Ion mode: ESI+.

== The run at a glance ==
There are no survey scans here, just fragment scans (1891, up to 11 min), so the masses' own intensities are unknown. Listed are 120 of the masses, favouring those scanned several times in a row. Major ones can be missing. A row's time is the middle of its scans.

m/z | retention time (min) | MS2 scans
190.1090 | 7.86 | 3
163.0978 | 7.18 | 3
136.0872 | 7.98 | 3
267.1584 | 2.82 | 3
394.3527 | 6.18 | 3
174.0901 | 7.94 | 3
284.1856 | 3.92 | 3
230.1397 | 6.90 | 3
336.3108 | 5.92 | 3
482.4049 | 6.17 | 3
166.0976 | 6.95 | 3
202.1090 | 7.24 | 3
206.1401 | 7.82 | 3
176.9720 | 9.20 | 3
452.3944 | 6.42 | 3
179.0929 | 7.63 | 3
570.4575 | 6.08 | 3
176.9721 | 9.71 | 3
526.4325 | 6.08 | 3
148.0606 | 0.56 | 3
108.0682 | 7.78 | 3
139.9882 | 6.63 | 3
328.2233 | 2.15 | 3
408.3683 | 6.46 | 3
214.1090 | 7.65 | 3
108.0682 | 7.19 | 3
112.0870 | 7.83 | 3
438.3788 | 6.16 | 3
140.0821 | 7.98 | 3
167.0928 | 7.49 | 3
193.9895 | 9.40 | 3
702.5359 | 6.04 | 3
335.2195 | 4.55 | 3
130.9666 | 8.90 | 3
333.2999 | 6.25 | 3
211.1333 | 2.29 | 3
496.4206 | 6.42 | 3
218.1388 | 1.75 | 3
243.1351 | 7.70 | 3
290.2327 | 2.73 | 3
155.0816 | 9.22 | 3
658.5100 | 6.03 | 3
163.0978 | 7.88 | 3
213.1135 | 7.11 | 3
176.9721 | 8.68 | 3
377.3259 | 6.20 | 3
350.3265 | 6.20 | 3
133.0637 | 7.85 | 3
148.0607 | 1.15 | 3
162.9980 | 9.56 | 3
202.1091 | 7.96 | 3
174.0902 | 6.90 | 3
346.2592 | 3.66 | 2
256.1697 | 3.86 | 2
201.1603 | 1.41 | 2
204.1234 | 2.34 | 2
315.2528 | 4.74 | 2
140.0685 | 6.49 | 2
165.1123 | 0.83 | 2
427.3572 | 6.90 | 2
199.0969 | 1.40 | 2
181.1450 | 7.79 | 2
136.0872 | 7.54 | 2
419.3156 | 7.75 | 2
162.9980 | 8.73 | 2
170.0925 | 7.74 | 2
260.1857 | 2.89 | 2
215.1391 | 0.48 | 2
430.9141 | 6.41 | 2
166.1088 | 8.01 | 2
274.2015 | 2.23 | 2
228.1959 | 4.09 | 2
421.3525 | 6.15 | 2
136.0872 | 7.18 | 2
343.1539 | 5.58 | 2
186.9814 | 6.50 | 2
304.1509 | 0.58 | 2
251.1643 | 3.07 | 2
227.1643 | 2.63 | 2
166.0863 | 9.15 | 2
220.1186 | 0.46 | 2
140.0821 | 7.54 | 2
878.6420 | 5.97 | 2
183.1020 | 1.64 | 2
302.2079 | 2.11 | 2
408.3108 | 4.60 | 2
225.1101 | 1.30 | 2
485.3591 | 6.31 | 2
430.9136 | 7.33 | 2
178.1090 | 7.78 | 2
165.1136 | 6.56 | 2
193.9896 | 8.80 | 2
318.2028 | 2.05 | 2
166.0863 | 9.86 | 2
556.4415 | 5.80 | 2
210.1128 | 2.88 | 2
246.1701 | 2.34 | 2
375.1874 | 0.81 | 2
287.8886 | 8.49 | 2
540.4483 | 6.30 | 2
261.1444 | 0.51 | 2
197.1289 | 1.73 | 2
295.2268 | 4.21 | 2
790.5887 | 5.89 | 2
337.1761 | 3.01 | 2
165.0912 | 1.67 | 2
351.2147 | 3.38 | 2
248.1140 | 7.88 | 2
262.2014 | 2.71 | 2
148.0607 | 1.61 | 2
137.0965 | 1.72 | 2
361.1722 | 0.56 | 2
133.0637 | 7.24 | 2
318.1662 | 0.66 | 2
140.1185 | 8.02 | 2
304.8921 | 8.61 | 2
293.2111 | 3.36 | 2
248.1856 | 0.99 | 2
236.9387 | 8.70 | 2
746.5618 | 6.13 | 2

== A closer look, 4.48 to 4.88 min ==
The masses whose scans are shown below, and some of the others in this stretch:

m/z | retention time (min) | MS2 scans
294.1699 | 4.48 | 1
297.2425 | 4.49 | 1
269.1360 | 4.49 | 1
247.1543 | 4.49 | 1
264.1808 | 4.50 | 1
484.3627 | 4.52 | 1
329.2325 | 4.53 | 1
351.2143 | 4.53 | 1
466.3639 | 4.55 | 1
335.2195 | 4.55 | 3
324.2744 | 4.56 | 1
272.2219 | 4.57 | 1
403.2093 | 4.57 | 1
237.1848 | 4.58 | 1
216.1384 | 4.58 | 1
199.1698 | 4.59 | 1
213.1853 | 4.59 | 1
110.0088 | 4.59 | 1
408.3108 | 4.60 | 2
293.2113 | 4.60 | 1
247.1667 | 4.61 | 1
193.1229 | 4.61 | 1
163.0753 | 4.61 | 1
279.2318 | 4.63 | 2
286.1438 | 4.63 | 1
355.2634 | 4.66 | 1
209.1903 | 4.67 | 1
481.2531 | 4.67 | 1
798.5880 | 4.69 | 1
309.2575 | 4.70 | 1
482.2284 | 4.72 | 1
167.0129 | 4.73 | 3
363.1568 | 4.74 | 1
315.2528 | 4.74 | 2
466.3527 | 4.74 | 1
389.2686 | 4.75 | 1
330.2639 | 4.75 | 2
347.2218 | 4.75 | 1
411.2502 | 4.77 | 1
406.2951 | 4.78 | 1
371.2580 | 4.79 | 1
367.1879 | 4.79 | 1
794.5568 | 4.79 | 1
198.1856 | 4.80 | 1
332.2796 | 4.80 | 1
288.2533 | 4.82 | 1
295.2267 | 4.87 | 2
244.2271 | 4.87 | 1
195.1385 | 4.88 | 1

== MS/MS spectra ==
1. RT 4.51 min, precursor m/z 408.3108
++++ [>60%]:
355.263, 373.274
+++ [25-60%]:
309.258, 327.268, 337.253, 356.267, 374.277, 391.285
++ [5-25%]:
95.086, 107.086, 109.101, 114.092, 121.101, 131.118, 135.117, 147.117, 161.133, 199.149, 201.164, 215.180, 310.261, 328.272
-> Ion formula C24H42NO4+; adduct and structure open. Confidence 1.00.
Peak formulas, by exact mass: m/z 95.086 C7H11+; m/z 107.086 C8H11+; m/z 109.101 C8H13+; m/z 121.101 C9H13+; m/z 135.117 C10H15+; m/z 147.117 C11H15+; m/z 161.133 C12H17+; m/z 199.149 C15H19+; m/z 201.164 C15H21+; m/z 215.180 C16H23+; m/z 309.258 C23H33+; m/z 327.268 C23H35O+; m/z 337.253 C24H33O+; m/z 355.263 C24H35O2+; m/z 373.274 C24H37O3+; m/z 391.285 C24H39O4+

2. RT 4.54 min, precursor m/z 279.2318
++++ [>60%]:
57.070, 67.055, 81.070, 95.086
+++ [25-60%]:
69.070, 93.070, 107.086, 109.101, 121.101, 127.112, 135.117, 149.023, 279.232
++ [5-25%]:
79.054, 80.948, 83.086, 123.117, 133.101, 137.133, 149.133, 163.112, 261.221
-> Ion formula C18H31O2+; adduct and structure open. Confidence 1.00.
Peak formulas, by exact mass: m/z 57.070 C4H9+; m/z 67.055 C5H7+; m/z 69.070 C5H9+; m/z 79.054 C6H7+; m/z 81.070 C6H9+; m/z 83.086 C6H11+; m/z 93.070 C7H9+; m/z 95.086 C7H11+; m/z 107.086 C8H11+; m/z 109.101 C8H13+; m/z 121.101 C9H13+; m/z 123.117 C9H15+; m/z 127.112 C8H15O+; m/z 133.101 C10H13+; m/z 135.117 C10H15+; m/z 137.133 C10H17+; m/z 149.133 C11H17+; m/z 163.112 C11H15O+; m/z 261.221 C18H29O+; m/z 279.232 C18H31O2+ precursor

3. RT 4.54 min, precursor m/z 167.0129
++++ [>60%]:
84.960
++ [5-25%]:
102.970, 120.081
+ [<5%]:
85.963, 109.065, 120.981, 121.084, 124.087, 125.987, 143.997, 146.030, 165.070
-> Likely calcium adduct ion: CaC5H7N2O2+. Confidence 0.86.

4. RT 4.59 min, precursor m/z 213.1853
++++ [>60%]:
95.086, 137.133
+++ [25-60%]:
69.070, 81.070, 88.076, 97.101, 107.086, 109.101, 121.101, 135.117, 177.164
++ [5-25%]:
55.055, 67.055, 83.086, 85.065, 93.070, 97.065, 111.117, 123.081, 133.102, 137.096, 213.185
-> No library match. No formula scored well. Precursor loses 2 H2O to 177.164. Fragments with one fitting formula: 137.133 C10H17+, 111.117 C8H15+, 109.101 C8H13+, 97.101 C7H13+, 97.065 C6H9O+, 95.086 C7H11+, 85.065 C5H9O+, 83.086 C6H11+, 81.070 C6H9+, 69.070 C5H9+, 67.055 C5H7+, 55.055 C4H7+.

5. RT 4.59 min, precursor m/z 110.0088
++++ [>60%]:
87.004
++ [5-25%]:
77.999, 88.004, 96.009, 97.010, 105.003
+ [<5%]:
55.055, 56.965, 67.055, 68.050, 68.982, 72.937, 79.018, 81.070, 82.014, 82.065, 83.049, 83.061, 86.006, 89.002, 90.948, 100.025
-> Likely magnesium adduct ion: MgC3H4NO2+. Confidence 0.94.

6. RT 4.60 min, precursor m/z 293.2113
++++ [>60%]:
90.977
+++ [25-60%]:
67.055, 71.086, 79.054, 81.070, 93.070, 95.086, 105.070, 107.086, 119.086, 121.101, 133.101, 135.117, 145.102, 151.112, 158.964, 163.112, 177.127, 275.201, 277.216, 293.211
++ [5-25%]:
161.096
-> Ion formula C18H29O3+; adduct and structure open. Confidence 1.00.
Peak formulas, by exact mass: m/z 67.055 C5H7+; m/z 71.086 C5H11+; m/z 79.054 C6H7+; m/z 81.070 C6H9+; m/z 93.070 C7H9+; m/z 95.086 C7H11+; m/z 105.070 C8H9+; m/z 107.086 C8H11+; m/z 119.086 C9H11+; m/z 121.101 C9H13+; m/z 133.101 C10H13+; m/z 135.117 C10H15+; m/z 145.102 C11H13+; m/z 151.112 C10H15O+; m/z 161.096 C11H13O+; m/z 163.112 C11H15O+; m/z 177.127 C12H17O+; m/z 275.201 C18H27O2+; m/z 293.211 C18H29O3+ precursor

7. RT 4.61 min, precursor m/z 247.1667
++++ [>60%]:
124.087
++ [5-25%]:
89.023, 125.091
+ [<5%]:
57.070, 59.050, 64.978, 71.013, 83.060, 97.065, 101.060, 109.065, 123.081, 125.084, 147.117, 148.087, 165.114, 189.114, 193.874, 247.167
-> Ion formula C14H24NaO2+; adduct and structure open. This ion alone may not settle the call.

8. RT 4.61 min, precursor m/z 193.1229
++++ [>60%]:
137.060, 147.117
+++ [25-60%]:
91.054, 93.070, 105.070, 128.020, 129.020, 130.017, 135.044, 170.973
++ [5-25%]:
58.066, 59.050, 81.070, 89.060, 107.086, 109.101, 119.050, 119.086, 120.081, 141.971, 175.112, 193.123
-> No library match. No formula scored well. Precursor loses H2O to 175.112, CH2O2 to 147.117, C4H8 to 137.060. Fragments with one fitting formula: 147.117 C11H15+, 137.060 C8H9O2+, 120.081 C8H10N+, 119.086 C9H11+, 109.101 C8H13+, 107.086 C8H11+, 105.070 C8H9+, 93.070 C7H9+, 91.054 C7H7+, 89.060 C4H9O2+, 81.070 C6H9+, 59.050 C3H7O+, 58.066 C3H8N+. Often a marker: 91.054 (benzyl or tropylium), 89.060 (polyethylene glycol unit); isomers are possible.

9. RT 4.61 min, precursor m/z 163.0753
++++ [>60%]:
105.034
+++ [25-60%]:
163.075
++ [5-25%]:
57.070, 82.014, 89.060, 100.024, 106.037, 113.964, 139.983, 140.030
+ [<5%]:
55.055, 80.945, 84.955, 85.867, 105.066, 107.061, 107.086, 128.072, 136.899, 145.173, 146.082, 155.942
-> Ion formula C10H11O2+; adduct and structure open. Confidence 0.94.
Peak formulas, by exact mass: m/z 105.034 C7H5O+; m/z 107.086 C8H11+; m/z 163.075 C10H11O2+ precursor

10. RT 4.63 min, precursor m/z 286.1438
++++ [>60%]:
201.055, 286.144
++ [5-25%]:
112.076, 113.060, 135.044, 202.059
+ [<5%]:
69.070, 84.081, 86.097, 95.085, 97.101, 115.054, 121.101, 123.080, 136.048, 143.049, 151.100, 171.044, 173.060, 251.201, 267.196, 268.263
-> [M+H]+ of C17H19NO3. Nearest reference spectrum Piperine, O=C(C=CC=Cc1ccc2c(c1)OCO2)N1CCCCC1; the fit is partial, so an isomer is as likely.
Peak formulas, by exact mass: m/z 69.070 C5H9+; m/z 84.081 C5H10N+; m/z 86.097 C5H12N+; m/z 112.076 C6H10NO+; m/z 115.054 C9H7+; m/z 135.044 C8H7O2+; m/z 143.049 C10H7O+; m/z 171.044 C11H7O2+; m/z 173.060 C11H9O2+; m/z 201.055 C12H9O3+; m/z 286.144 C17H20NO3+ precursor

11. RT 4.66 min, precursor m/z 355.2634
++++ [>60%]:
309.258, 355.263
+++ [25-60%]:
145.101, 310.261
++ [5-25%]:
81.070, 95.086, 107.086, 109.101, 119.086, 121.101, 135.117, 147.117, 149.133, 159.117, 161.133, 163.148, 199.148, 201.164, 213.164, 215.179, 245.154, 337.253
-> Ion formula C24H35O2+; adduct and structure open. Confidence 1.00. Likely class: Steroids and steroid derivatives. May be an in-source fragment.
Peak formulas, by exact mass: m/z 81.070 C6H9+; m/z 95.086 C7H11+; m/z 107.086 C8H11+; m/z 109.101 C8H13+; m/z 119.086 C9H11+; m/z 121.101 C9H13+; m/z 135.117 C10H15+; m/z 145.101 C11H13+; m/z 147.117 C11H15+; m/z 149.133 C11H17+; m/z 159.117 C12H15+; m/z 161.133 C12H17+; m/z 163.148 C12H19+; m/z 199.148 C15H19+; m/z 201.164 C15H21+; m/z 213.164 C16H21+; m/z 215.179 C16H23+; m/z 245.154 C16H21O2+; m/z 309.258 C23H33+; m/z 337.253 C24H33O+; m/z 355.263 C24H35O2+ precursor

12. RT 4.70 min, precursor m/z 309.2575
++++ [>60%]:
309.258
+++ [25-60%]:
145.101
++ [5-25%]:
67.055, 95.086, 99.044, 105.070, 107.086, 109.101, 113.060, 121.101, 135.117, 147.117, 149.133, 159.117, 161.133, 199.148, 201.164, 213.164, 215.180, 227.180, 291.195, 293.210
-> Ion formula C23H33+; adduct and structure open. May be an in-source fragment. Confidence 0.94.
Peak formulas, by exact mass: m/z 67.055 C5H7+; m/z 95.086 C7H11+; m/z 105.070 C8H9+; m/z 107.086 C8H11+; m/z 109.101 C8H13+; m/z 121.101 C9H13+; m/z 135.117 C10H15+; m/z 145.101 C11H13+; m/z 147.117 C11H15+; m/z 149.133 C11H17+; m/z 159.117 C12H15+; m/z 161.133 C12H17+; m/z 199.148 C15H19+; m/z 201.164 C15H21+; m/z 213.164 C16H21+; m/z 215.180 C16H23+; m/z 227.180 C17H23+; m/z 309.258 C23H33+ precursor

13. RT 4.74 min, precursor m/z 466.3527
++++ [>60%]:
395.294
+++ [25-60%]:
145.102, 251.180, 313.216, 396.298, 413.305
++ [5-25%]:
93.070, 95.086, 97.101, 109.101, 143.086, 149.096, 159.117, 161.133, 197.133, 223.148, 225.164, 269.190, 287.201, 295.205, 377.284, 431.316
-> Likely formula C27H44O5 ([M+NH4]+, ion C27H48NO5+). Confidence 0.96. Likely class: Steroids and steroid derivatives.
Peak formulas, by exact mass: m/z 93.070 C7H9+; m/z 95.086 C7H11+; m/z 97.101 C7H13+; m/z 109.101 C8H13+; m/z 143.086 C11H11+; m/z 145.102 C11H13+; m/z 149.096 C10H13O+; m/z 159.117 C12H15+; m/z 161.133 C12H17+; m/z 197.133 C15H17+; m/z 223.148 C17H19+; m/z 225.164 C17H21+; m/z 251.180 C19H23+; m/z 377.284 C27H37O+; m/z 395.294 C27H39O2+; m/z 413.305 C27H41O3+; m/z 431.316 C27H43O4+
Candidates for C27H44O5 [M+NH4]+, with the chance of each: 15% 3alpha,12alpha-Dihydroxy-7-oxo-5beta-cholestan-26-oic acid, CC(CCCC(C)C1CCC2C3C(=O)CC4CC(O)CCC4(C)C3CC(O)C12C)C(=O)O; 4% CC1(C)CCC(C(C)(O)C2CCC3(O)C4=CCC5CC(O)C(O)CC5(C)C4CCC23C)O1; 81% none of these

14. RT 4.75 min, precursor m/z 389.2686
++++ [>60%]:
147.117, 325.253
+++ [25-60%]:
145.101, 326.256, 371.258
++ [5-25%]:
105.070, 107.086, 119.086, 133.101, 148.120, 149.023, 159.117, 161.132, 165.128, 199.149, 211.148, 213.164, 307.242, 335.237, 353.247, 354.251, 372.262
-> Ion formula C24H37O4+; adduct and structure open. Confidence 1.00. Likely class: Steroids and steroid derivatives.
Peak formulas, by exact mass: m/z 105.070 C8H9+; m/z 107.086 C8H11+; m/z 119.086 C9H11+; m/z 133.101 C10H13+; m/z 145.101 C11H13+; m/z 147.117 C11H15+; m/z 149.023 C8H5O3+; m/z 159.117 C12H15+; m/z 161.132 C12H17+; m/z 165.128 C11H17O+; m/z 199.149 C15H19+; m/z 211.148 C16H19+; m/z 213.164 C16H21+; m/z 307.242 C23H31+; m/z 325.253 C23H33O+; m/z 335.237 C24H31O+; m/z 353.247 C24H33O2+; m/z 371.258 C24H35O3+

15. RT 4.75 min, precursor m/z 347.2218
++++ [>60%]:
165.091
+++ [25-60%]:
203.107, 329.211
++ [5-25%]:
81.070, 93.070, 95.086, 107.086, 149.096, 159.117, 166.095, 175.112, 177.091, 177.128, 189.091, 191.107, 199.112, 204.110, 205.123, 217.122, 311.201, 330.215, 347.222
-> Ion formula C21H31O4+; adduct and structure open. Confidence 1.00.
Peak formulas, by exact mass: m/z 81.070 C6H9+; m/z 93.070 C7H9+; m/z 95.086 C7H11+; m/z 107.086 C8H11+; m/z 149.096 C10H13O+; m/z 159.117 C12H15+; m/z 165.091 C10H13O2+; m/z 175.112 C12H15O+; m/z 177.091 C11H13O2+; m/z 177.128 C12H17O+; m/z 189.091 C12H13O2+; m/z 191.107 C12H15O2+; m/z 199.112 C14H15O+; m/z 203.107 C13H15O2+; m/z 205.123 C13H17O2+; m/z 217.122 C14H17O2+; m/z 311.201 C21H27O2+; m/z 329.211 C21H29O3+; m/z 347.222 C21H31O4+ precursor

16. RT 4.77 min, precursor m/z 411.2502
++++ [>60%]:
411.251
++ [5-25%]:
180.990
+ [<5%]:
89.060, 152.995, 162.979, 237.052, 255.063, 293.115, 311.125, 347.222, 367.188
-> Likely formula C24H36O4 ([M+Na]+, ion C24H36NaO4+). This ion alone may not settle the call. Confidence 0.92.
Peak formulas, by exact mass: m/z 255.063 C13H12NaO4+; m/z 311.125 C17H20NaO4+; m/z 367.188 C21H28NaO4+; m/z 411.251 C24H36NaO4+ precursor

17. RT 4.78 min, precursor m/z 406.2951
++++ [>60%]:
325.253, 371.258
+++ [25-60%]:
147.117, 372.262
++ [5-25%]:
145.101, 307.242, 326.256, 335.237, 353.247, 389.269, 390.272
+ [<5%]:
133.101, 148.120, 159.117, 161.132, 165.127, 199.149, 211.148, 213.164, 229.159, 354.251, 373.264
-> Appears at about the same time as scan 16, and the two masses fit one molecule, C24H36O4, as [M+Na]+ there and [M+NH4]+ here. So this ion is probably C24H40NO4+.
Peak formulas, by exact mass: m/z 145.101 C11H13+; m/z 147.117 C11H15+; m/z 307.242 C23H31+; m/z 325.253 C23H33O+; m/z 335.237 C24H31O+; m/z 353.247 C24H33O2+; m/z 371.258 C24H35O3+; m/z 389.269 C24H37O4+
Candidates for C24H36O4 [M+NH4]+, with the chance of each: 45% 3,12-Diketocholanic acid, CC(CCC(=O)O)C1CCC2C3CCC4CC(=O)CCC4(C)C3CC(=O)C12C; 7% 3,7-Diketocholanic acid, CC(CCC(=O)O)C1CCC2C3C(=O)CC4CC(=O)CCC4(C)C3CCC12C; 48% none of these

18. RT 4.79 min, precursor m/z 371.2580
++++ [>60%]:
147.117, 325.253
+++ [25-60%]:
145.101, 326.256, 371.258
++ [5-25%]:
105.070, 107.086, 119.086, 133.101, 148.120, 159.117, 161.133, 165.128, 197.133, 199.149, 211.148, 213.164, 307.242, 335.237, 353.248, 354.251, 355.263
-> Ion formula C24H35O3+; adduct and structure open. Confidence 1.00. Likely class: Steroids and steroid derivatives.
Peak formulas, by exact mass: m/z 105.070 C8H9+; m/z 107.086 C8H11+; m/z 119.086 C9H11+; m/z 133.101 C10H13+; m/z 145.101 C11H13+; m/z 147.117 C11H15+; m/z 159.117 C12H15+; m/z 161.133 C12H17+; m/z 165.128 C11H17O+; m/z 197.133 C15H17+; m/z 199.149 C15H19+; m/z 211.148 C16H19+; m/z 213.164 C16H21+; m/z 307.242 C23H31+; m/z 325.253 C23H33O+; m/z 335.237 C24H31O+; m/z 353.248 C24H33O2+; m/z 371.258 C24H35O3+ precursor

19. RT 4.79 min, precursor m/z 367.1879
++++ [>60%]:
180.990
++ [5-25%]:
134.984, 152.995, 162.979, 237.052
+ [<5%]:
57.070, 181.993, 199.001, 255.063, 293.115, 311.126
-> Likely formula C16H31O7P ([M+H]+, ion C16H32O7P+). Confidence 0.94.
Peak formulas, by exact mass: m/z 134.984 C3H4O4P+; m/z 152.995 C3H6O5P+; m/z 162.979 C4H4O5P+; m/z 180.990 C4H6O6P+; m/z 237.052 C8H14O6P+; m/z 255.063 C8H16O7P+
Candidates for C16H31O7P [M+H]+, with the chance of each: 7% CCCCOC(=O)CC(C(=O)O)P(=O)(OCCCC)OCCCC (in silico); 5% CCCCOC(=O)CC(C(=O)OCCCC)P(=O)(OCC)OCC (in silico); 88% none of these

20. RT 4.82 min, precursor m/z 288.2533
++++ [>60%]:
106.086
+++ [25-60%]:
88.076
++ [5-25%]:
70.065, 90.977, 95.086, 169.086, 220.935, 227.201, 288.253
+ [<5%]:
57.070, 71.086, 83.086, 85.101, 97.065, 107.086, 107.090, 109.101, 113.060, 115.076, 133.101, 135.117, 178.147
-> Tentative: Lauryl diethanolamide (C16H33NO3, [M+H]+), C(CO)N(CCO)C(=O)CCCCCCCCCCC, or a close isomer. Chain isomers are possible.
Peak formulas, by exact mass: m/z 57.070 C4H9+; m/z 70.065 C4H8N+; m/z 71.086 C5H11+; m/z 83.086 C6H11+; m/z 85.101 C6H13+; m/z 88.076 C4H10NO+; m/z 95.086 C7H11+; m/z 106.086 C4H12NO2+; m/z 109.101 C8H13+; m/z 227.201 C14H27O2+; m/z 288.253 C16H34NO3+ precursor

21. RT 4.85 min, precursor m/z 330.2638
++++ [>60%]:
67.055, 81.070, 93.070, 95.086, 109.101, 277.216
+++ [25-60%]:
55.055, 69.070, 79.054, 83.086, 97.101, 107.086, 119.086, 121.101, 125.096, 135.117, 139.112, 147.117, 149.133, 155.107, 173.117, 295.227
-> Ion formula C18H36NO4+; adduct and structure open. Confidence 1.00.
Peak formulas, by exact mass: m/z 55.055 C4H7+; m/z 67.055 C5H7+; m/z 69.070 C5H9+; m/z 79.054 C6H7+; m/z 81.070 C6H9+; m/z 83.086 C6H11+; m/z 93.070 C7H9+; m/z 95.086 C7H11+; m/z 97.101 C7H13+; m/z 107.086 C8H11+; m/z 109.101 C8H13+; m/z 119.086 C9H11+; m/z 121.101 C9H13+; m/z 125.096 C8H13O+; m/z 135.117 C10H15+; m/z 139.112 C9H15O+; m/z 147.117 C11H15+; m/z 149.133 C11H17+; m/z 155.107 C9H15O2+; m/z 173.117 C9H17O3+; m/z 277.216 C18H29O2+; m/z 295.227 C18H31O3+

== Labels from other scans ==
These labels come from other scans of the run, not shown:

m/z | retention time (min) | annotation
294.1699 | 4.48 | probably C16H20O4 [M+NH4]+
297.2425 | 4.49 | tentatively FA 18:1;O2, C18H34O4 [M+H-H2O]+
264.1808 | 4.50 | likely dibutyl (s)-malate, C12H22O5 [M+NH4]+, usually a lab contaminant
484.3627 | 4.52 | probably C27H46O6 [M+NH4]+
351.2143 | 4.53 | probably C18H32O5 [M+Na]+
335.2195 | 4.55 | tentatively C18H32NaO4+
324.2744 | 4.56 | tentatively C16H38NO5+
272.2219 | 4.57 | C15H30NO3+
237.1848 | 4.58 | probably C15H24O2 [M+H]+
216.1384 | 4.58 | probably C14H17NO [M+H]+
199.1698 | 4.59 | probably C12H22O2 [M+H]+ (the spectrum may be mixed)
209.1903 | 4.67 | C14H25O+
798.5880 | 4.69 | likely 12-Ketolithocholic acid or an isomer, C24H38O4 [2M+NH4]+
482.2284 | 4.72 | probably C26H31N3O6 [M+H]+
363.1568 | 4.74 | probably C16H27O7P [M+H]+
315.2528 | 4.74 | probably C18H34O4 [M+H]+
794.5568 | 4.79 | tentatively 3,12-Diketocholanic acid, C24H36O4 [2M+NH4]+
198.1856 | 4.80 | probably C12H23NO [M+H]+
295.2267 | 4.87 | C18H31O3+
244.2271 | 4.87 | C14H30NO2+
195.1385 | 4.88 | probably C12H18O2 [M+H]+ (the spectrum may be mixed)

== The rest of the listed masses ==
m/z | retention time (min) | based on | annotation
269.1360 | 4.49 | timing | probably [M+Na]+ of the molecule that gives 264.1808 (likely dibutyl (s)-malate), usually a lab contaminant
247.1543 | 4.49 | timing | probably [M+H]+ of the molecule that gives 264.1808 (likely dibutyl (s)-malate), usually a lab contaminant
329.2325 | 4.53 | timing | probably [M+H]+ of the molecule that gives 351.2143 (C18H32O5)
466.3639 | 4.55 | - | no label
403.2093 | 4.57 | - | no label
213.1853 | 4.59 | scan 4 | no label
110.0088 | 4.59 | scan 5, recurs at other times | probably a magnesium adduct ion (perhaps background, or a peak's tail)
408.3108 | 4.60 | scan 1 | C24H42NO4+
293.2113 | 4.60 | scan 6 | C18H29O3+
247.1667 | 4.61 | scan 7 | probably C14H24NaO2+
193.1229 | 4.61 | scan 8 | no label
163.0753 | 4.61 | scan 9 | C10H11O2+
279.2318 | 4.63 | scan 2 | C18H31O2+
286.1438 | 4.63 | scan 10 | tentatively Piperine or an isomer, C17H19NO3 [M+H]+
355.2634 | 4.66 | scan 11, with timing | probably [M+H-2H2O]+ of the molecule that gives 798.5880 (likely 12-Ketolithocholic acid or an isomer)
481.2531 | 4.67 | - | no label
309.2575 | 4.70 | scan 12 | probably C23H33+
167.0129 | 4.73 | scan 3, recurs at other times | probably a calcium adduct ion (perhaps background, or a peak's tail)
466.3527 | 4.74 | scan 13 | probably C27H44O5 [M+NH4]+
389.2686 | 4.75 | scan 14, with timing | probably [M+H]+ of the molecule that gives 794.5568 (tentatively 3,12-Diketocholanic acid)
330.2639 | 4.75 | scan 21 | C18H36NO4+
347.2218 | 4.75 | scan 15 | C21H31O4+
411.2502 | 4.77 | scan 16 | probably C24H36O4 [M+Na]+
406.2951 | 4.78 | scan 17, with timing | probably [M+NH4]+ of the molecule that gives 794.5568 (tentatively 3,12-Diketocholanic acid)
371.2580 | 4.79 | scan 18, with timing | probably [M+H-H2O]+ of the molecule that gives 794.5568 (tentatively 3,12-Diketocholanic acid)
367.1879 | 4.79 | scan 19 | probably C16H31O7P [M+H]+
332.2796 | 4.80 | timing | probably [M+NH4]+ of the molecule that gives 315.2528 (C18H34O4)
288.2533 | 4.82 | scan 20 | tentatively Lauryl diethanolamide or an isomer, C16H33NO3 [M+H]+, usually a lab contaminant

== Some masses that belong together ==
- At 4.50 min, 3 masses probably come from one molecule, likely dibutyl (s)-malate (C12H22O5), usually a lab contaminant: 264.1808 [M+NH4]+, 247.1543 [M+H]+ and 269.1360 [M+Na]+.
- At 4.53 min, 2 masses probably come from one molecule, C18H32O5: 351.2143 [M+Na]+ and 329.2325 [M+H]+.
- At 4.69 min, 2 masses probably come from one molecule, likely 12-Ketolithocholic acid or an isomer (C24H38O4): 798.5880 [2M+NH4]+ and 355.2634 [M+H-2H2O]+.
- At 4.74 min, 2 masses probably come from one molecule, C18H34O4: 315.2528 [M+H]+ and 332.2796 [M+NH4]+.
- At 4.79 min, 4 masses probably come from one molecule, tentatively 3,12-Diketocholanic acid (C24H36O4): 794.5568 [2M+NH4]+, 389.2686 [M+H]+, 406.2951 [M+NH4]+ and 371.2580 [M+H-H2O]+.